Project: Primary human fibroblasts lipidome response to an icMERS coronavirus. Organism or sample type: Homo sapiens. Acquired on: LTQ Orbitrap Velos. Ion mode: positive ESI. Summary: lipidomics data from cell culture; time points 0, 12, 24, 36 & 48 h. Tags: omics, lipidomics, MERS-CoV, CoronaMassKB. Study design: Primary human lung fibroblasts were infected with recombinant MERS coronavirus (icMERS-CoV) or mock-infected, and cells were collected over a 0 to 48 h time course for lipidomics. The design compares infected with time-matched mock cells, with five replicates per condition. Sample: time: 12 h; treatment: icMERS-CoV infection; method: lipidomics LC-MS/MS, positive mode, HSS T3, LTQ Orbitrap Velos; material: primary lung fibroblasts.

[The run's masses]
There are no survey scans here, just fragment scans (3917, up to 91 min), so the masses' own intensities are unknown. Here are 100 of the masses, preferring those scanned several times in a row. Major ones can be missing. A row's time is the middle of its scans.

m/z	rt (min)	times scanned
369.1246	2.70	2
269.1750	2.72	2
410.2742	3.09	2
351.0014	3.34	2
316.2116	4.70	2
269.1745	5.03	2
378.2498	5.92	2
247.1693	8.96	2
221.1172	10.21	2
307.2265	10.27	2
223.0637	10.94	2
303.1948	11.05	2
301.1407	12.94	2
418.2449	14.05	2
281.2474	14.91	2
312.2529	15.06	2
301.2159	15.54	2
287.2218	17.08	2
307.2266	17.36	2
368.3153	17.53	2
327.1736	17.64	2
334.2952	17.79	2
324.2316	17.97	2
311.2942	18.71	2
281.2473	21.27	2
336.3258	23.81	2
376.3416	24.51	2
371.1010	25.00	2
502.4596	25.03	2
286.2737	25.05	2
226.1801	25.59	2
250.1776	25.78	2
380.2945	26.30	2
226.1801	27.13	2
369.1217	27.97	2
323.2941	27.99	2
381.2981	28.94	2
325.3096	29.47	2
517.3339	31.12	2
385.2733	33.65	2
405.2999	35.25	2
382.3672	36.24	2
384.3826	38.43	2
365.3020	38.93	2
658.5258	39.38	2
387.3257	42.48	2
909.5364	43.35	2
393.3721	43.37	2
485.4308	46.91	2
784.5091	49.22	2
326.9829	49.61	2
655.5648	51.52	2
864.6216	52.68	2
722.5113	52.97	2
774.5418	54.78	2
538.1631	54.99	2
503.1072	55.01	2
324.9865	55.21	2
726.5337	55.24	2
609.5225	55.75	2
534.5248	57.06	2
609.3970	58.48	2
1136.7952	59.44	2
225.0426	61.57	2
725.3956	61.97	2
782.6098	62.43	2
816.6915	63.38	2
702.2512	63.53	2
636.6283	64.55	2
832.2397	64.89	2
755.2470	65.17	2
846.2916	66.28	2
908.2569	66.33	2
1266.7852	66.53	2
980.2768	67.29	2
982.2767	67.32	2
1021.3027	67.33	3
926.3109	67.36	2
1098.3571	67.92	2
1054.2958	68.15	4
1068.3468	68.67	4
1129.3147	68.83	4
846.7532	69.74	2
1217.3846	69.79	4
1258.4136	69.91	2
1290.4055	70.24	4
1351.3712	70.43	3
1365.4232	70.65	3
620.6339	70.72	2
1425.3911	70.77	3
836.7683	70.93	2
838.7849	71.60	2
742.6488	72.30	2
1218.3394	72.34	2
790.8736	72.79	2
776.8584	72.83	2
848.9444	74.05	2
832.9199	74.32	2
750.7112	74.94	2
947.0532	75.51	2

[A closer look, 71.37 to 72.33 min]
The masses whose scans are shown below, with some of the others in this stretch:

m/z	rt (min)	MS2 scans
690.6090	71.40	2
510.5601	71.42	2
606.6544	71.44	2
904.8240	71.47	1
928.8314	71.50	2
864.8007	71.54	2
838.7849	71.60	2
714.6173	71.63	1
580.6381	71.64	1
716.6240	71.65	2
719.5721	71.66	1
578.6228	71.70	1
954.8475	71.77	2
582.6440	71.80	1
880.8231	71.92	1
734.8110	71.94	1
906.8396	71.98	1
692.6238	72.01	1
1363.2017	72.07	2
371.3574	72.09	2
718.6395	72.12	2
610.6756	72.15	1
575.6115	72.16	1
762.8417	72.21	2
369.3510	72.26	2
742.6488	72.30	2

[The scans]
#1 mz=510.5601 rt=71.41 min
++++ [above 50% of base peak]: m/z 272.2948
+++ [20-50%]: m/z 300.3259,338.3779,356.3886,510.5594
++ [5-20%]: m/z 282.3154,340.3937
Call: C34H72NO+; most likely C34H72NO as [M]+. No structure assigned.
Assigned peaks: 272.2948 = C17H38NO+ | 282.3154 = C19H40N+ | 300.3259 = C19H42NO+ | 338.3779 = C23H48N+ | 340.3937 = C23H50N+ | 356.3886 = C23H50NO+ | 510.5594 = C34H72NO+ precursor
Chance of each structure for C34H72NO [M]+: CCCCCCCCCCCCCCCCC[N+](CCO)(CCCC)CCCCCCCCCCC (in silico), p=0.14 | something else, p=0.86

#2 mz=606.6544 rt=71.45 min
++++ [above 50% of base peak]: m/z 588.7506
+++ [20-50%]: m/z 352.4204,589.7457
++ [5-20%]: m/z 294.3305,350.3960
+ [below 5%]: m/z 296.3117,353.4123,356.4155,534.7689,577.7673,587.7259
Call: Reads as inorganic or metal-containing ion. This scan alone may not settle the call.

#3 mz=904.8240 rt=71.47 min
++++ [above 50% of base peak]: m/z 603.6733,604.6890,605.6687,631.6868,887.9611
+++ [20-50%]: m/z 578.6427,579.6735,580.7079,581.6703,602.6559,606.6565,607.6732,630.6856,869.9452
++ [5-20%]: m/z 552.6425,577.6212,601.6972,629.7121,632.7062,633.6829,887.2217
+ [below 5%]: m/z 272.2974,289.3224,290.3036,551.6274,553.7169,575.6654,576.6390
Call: Ion formula probably C57H108NO6+. The selected precursor is its M+2 isotope peak.

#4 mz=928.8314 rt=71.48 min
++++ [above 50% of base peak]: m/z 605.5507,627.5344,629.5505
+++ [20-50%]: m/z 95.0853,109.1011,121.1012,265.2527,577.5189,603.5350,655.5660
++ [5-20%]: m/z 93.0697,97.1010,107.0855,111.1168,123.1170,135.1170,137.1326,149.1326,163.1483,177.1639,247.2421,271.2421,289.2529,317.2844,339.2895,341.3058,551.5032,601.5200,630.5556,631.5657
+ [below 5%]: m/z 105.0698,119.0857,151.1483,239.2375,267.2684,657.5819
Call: triacylglycerol; TG 56:4; C59H106O6; [M+NH4]+.
Assigned peaks: 93.0697 = C7H9+ | 95.0853 = C7H11+ | 97.1010 = C7H13+ | 105.0698 = C8H9+ | 107.0855 = C8H11+ | 109.1011 = C8H13+ | 111.1168 = C8H15+ | 119.0857 = C9H11+ | 121.1012 = C9H13+ | 123.1170 = C9H15+ | 135.1170 = C10H15+ | 137.1326 = C10H17+ | 149.1326 = C11H17+ | 151.1483 = C11H19+ | 163.1483 = C12H19+ | 177.1639 = C13H21+ | 239.2375 = C16H31O+ | 247.2421 = C18H31+ | 265.2527 = C18H33O+ | 267.2684 = C18H35O+ | 271.2421 = C20H31+ | 289.2529 = C20H33O+ | 317.2844 = C22H37O+ | 339.2895 = C21H39O3+ | 341.3058 = C21H41O3+ | 551.5032 = C35H67O4+ | 577.5189 = C37H69O4+ | 601.5200 = C39H69O4+ | 603.5350 = C39H71O4+ | 605.5507 = C39H73O4+ | 627.5344 = C41H71O4+ | 629.5505 = C41H73O4+ | 631.5657 = C41H75O4+ | 655.5660 = C43H75O4+ | 657.5819 = C43H77O4+

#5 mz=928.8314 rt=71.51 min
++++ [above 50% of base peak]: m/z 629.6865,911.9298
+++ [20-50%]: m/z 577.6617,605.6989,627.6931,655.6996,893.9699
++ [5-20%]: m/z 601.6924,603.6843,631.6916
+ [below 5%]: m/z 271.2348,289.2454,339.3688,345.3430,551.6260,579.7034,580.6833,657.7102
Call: Ion formula probably C59H110NO6+.

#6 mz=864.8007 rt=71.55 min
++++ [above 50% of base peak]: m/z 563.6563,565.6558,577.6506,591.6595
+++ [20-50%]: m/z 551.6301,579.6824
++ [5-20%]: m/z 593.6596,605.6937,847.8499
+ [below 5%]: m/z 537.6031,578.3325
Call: Ion formula probably C54H106NO6+.

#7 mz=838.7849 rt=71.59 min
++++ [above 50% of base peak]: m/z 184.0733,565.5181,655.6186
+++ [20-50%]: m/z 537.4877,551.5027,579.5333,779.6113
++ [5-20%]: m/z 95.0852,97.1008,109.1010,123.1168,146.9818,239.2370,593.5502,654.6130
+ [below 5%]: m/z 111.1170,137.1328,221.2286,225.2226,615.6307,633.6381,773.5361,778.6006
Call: [M+NH4]+ of TG 49:0, C52H100O6 (rule-based lipid annotation). Only the total of carbons and double bonds is known.
Assigned peaks: 95.0852 = C7H11+ | 97.1008 = C7H13+ | 109.1010 = C8H13+ | 123.1168 = C9H15+ | 239.2370 = C16H31O+ | 537.4877 = C34H65O4+ | 551.5027 = C35H67O4+ | 565.5181 = C36H69O4+ | 579.5333 = C37H71O4+ | 593.5502 = C38H73O4+

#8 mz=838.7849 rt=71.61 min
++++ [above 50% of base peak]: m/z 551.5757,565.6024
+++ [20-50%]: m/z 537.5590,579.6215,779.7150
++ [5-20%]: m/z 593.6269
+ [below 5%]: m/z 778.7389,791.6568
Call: Ion formula C52H104NO6+; adduct and structure open. This scan alone may not settle the call.

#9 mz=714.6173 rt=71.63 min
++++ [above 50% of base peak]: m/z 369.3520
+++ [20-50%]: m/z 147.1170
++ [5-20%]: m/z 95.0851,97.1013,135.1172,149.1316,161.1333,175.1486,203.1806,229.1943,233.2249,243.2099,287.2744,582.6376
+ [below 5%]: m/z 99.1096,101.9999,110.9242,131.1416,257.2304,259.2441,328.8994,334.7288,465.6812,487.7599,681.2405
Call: Fragments are those of a cholesteryl ester. Mass fits CE 22:6, C49H76O2, as [M+NH4]+.
Assigned peaks: 95.0851 = C7H11+ | 97.1013 = C7H13+ | 135.1172 = C10H15+ | 147.1170 = C11H15+ | 149.1316 = C11H17+ | 161.1333 = C12H17+ | 175.1486 = C13H19+ | 229.1943 = C17H25+ | 243.2099 = C18H27+ | 369.3520 = C27H45+

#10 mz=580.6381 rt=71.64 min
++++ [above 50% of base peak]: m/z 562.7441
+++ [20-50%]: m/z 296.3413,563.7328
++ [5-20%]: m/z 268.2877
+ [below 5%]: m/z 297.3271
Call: Reads as inorganic or metal-containing ion. This scan alone may not settle the call.

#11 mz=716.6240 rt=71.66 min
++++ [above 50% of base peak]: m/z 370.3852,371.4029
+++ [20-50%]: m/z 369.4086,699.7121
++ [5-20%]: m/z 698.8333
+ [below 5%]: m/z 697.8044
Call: Ion formula C49H80NO2+; adduct and structure open. The selected precursor is its M+2 isotope peak.

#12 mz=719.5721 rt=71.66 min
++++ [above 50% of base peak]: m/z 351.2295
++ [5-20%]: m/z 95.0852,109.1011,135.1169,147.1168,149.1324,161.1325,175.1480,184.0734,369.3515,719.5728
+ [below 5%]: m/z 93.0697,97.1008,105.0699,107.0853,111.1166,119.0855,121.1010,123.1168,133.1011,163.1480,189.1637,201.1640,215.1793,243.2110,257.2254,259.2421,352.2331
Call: Comes out with scan 9, and the two masses fit one molecule, C49H76O2, as [M+NH4]+ there and [M+Na]+ here. Probably CE 22:6, C49H76O2, as [M+Na]+.
Assigned peaks: 95.0852 = C7H11+ | 109.1011 = C8H13+ | 121.1010 = C9H13+ | 123.1168 = C9H15+ | 135.1169 = C10H15+ | 147.1168 = C11H15+ | 149.1324 = C11H17+ | 161.1325 = C12H17+ | 175.1480 = C13H19+ | 215.1793 = C16H23+ | 351.2295 = C22H32NaO2+ | 369.3515 = C27H45+ | 719.5728 = C49H76NaO2+ precursor

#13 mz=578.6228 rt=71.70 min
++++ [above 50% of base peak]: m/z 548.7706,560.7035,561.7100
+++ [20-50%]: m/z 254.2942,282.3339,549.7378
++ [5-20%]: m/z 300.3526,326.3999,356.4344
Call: Reads as inorganic or metal-containing ion.

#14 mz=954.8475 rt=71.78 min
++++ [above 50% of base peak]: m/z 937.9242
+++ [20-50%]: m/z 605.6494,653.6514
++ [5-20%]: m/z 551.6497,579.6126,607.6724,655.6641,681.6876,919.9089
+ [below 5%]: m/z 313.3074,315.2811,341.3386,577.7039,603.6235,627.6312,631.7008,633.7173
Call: Ion formula probably C61H112NO6+.

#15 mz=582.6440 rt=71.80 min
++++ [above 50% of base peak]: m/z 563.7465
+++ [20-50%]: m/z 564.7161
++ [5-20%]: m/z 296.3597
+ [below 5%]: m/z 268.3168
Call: Reads as inorganic or metal-containing ion.

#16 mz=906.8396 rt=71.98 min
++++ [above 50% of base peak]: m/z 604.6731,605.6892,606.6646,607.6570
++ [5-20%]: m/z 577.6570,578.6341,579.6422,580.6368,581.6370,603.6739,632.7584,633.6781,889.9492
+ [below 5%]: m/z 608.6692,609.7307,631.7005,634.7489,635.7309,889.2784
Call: Ion formula probably C57H110NO6+. The selected precursor is its M+2 isotope peak.

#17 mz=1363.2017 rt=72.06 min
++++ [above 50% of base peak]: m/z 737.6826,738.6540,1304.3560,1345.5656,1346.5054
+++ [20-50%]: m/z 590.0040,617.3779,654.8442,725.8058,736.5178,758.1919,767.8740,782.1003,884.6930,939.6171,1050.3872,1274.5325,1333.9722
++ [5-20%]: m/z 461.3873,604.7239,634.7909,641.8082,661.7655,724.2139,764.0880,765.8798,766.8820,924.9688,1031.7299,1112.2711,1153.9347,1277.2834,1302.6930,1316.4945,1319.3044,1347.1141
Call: Ion formula probably C94H156NO4+. This ion alone may not settle the call. Much of the strong signal is not assigned to this ion.

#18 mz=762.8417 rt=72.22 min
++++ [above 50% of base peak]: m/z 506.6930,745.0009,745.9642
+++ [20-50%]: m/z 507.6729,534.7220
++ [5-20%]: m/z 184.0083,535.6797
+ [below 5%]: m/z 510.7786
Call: Ion formula probably C52H108NO+. This scan alone may not settle the call.

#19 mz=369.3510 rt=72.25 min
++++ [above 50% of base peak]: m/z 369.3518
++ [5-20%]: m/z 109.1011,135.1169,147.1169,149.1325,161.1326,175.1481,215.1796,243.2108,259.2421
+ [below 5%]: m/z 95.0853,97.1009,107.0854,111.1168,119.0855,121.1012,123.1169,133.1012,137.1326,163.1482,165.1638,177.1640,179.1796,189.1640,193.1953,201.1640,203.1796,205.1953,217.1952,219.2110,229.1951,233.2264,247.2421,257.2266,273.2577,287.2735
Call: Ion formula C27H45+; adduct and structure open. Class: Steroids and steroid derivatives.
Assigned peaks: 95.0853 = C7H11+ | 97.1009 = C7H13+ | 107.0854 = C8H11+ | 109.1011 = C8H13+ | 111.1168 = C8H15+ | 119.0855 = C9H11+ | 121.1012 = C9H13+ | 123.1169 = C9H15+ | 133.1012 = C10H13+ | 135.1169 = C10H15+ | 137.1326 = C10H17+ | 147.1169 = C11H15+ | 149.1325 = C11H17+ | 161.1326 = C12H17+ | 163.1482 = C12H19+ | 165.1638 = C12H21+ | 175.1481 = C13H19+ | 177.1640 = C13H21+ | 179.1796 = C13H23+ | 189.1640 = C14H21+ | 193.1953 = C14H25+ | 201.1640 = C15H21+ | 203.1796 = C15H23+ | 205.1953 = C15H25+ | 215.1796 = C16H23+ | 217.1952 = C16H25+ | 219.2110 = C16H27+ | 229.1951 = C17H25+ | 233.2264 = C17H29+ | 243.2108 = C18H27+ | 247.2421 = C18H31+ | 257.2266 = C19H29+ | 259.2421 = C19H31+ | 273.2577 = C20H33+ | 287.2735 = C21H35+ | 369.3518 = C27H45+ precursor

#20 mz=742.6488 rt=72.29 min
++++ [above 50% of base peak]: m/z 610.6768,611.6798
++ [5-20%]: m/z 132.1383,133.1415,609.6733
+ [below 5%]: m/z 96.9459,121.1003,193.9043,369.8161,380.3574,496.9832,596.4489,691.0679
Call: Ion formula probably C51H84NO2+. This scan alone may not settle the call. Much of the strong signal is not assigned to this ion.

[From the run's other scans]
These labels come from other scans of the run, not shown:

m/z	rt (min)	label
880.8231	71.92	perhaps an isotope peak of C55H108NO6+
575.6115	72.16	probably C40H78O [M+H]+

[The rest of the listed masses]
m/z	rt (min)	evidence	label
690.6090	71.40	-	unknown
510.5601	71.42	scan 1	probably C34H72NO [M]+
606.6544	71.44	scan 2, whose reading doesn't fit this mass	unknown
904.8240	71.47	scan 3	perhaps an isotope peak of C57H108NO6+
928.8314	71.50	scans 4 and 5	TG 56:4, C59H106O6 [M+NH4]+
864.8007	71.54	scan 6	tentatively C54H106NO6+
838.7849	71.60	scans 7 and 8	TG 49:0, C52H100O6 [M+NH4]+
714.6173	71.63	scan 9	CE 22:6, C49H76O2 [M+NH4]+
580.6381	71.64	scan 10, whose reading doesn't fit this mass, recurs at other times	unknown (perhaps background, or a peak's tail)
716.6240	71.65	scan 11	perhaps an isotope peak of C49H80NO2+
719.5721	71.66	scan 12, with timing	probably [M+Na]+ of the molecule that gives 714.6173 (CE 22:6)
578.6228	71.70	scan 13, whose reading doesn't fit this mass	unknown
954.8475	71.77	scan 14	tentatively C61H112NO6+
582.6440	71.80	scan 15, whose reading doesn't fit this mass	unknown
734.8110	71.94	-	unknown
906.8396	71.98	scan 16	perhaps an isotope peak of C57H110NO6+
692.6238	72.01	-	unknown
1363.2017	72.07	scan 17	tentatively C94H156NO4+ (the spectrum may be mixed)
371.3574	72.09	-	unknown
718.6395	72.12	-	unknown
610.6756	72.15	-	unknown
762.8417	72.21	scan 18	tentatively C52H108NO+
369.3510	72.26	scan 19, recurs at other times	C27H45+ (perhaps background, or a peak's tail)
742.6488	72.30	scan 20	tentatively C51H84NO2+ (the spectrum may be mixed)

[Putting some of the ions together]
- At 71.63 min, 2 masses probably come from one molecule, CE 22:6 (C49H76O2): 714.6173 [M+NH4]+ and 719.5721 [M+Na]+.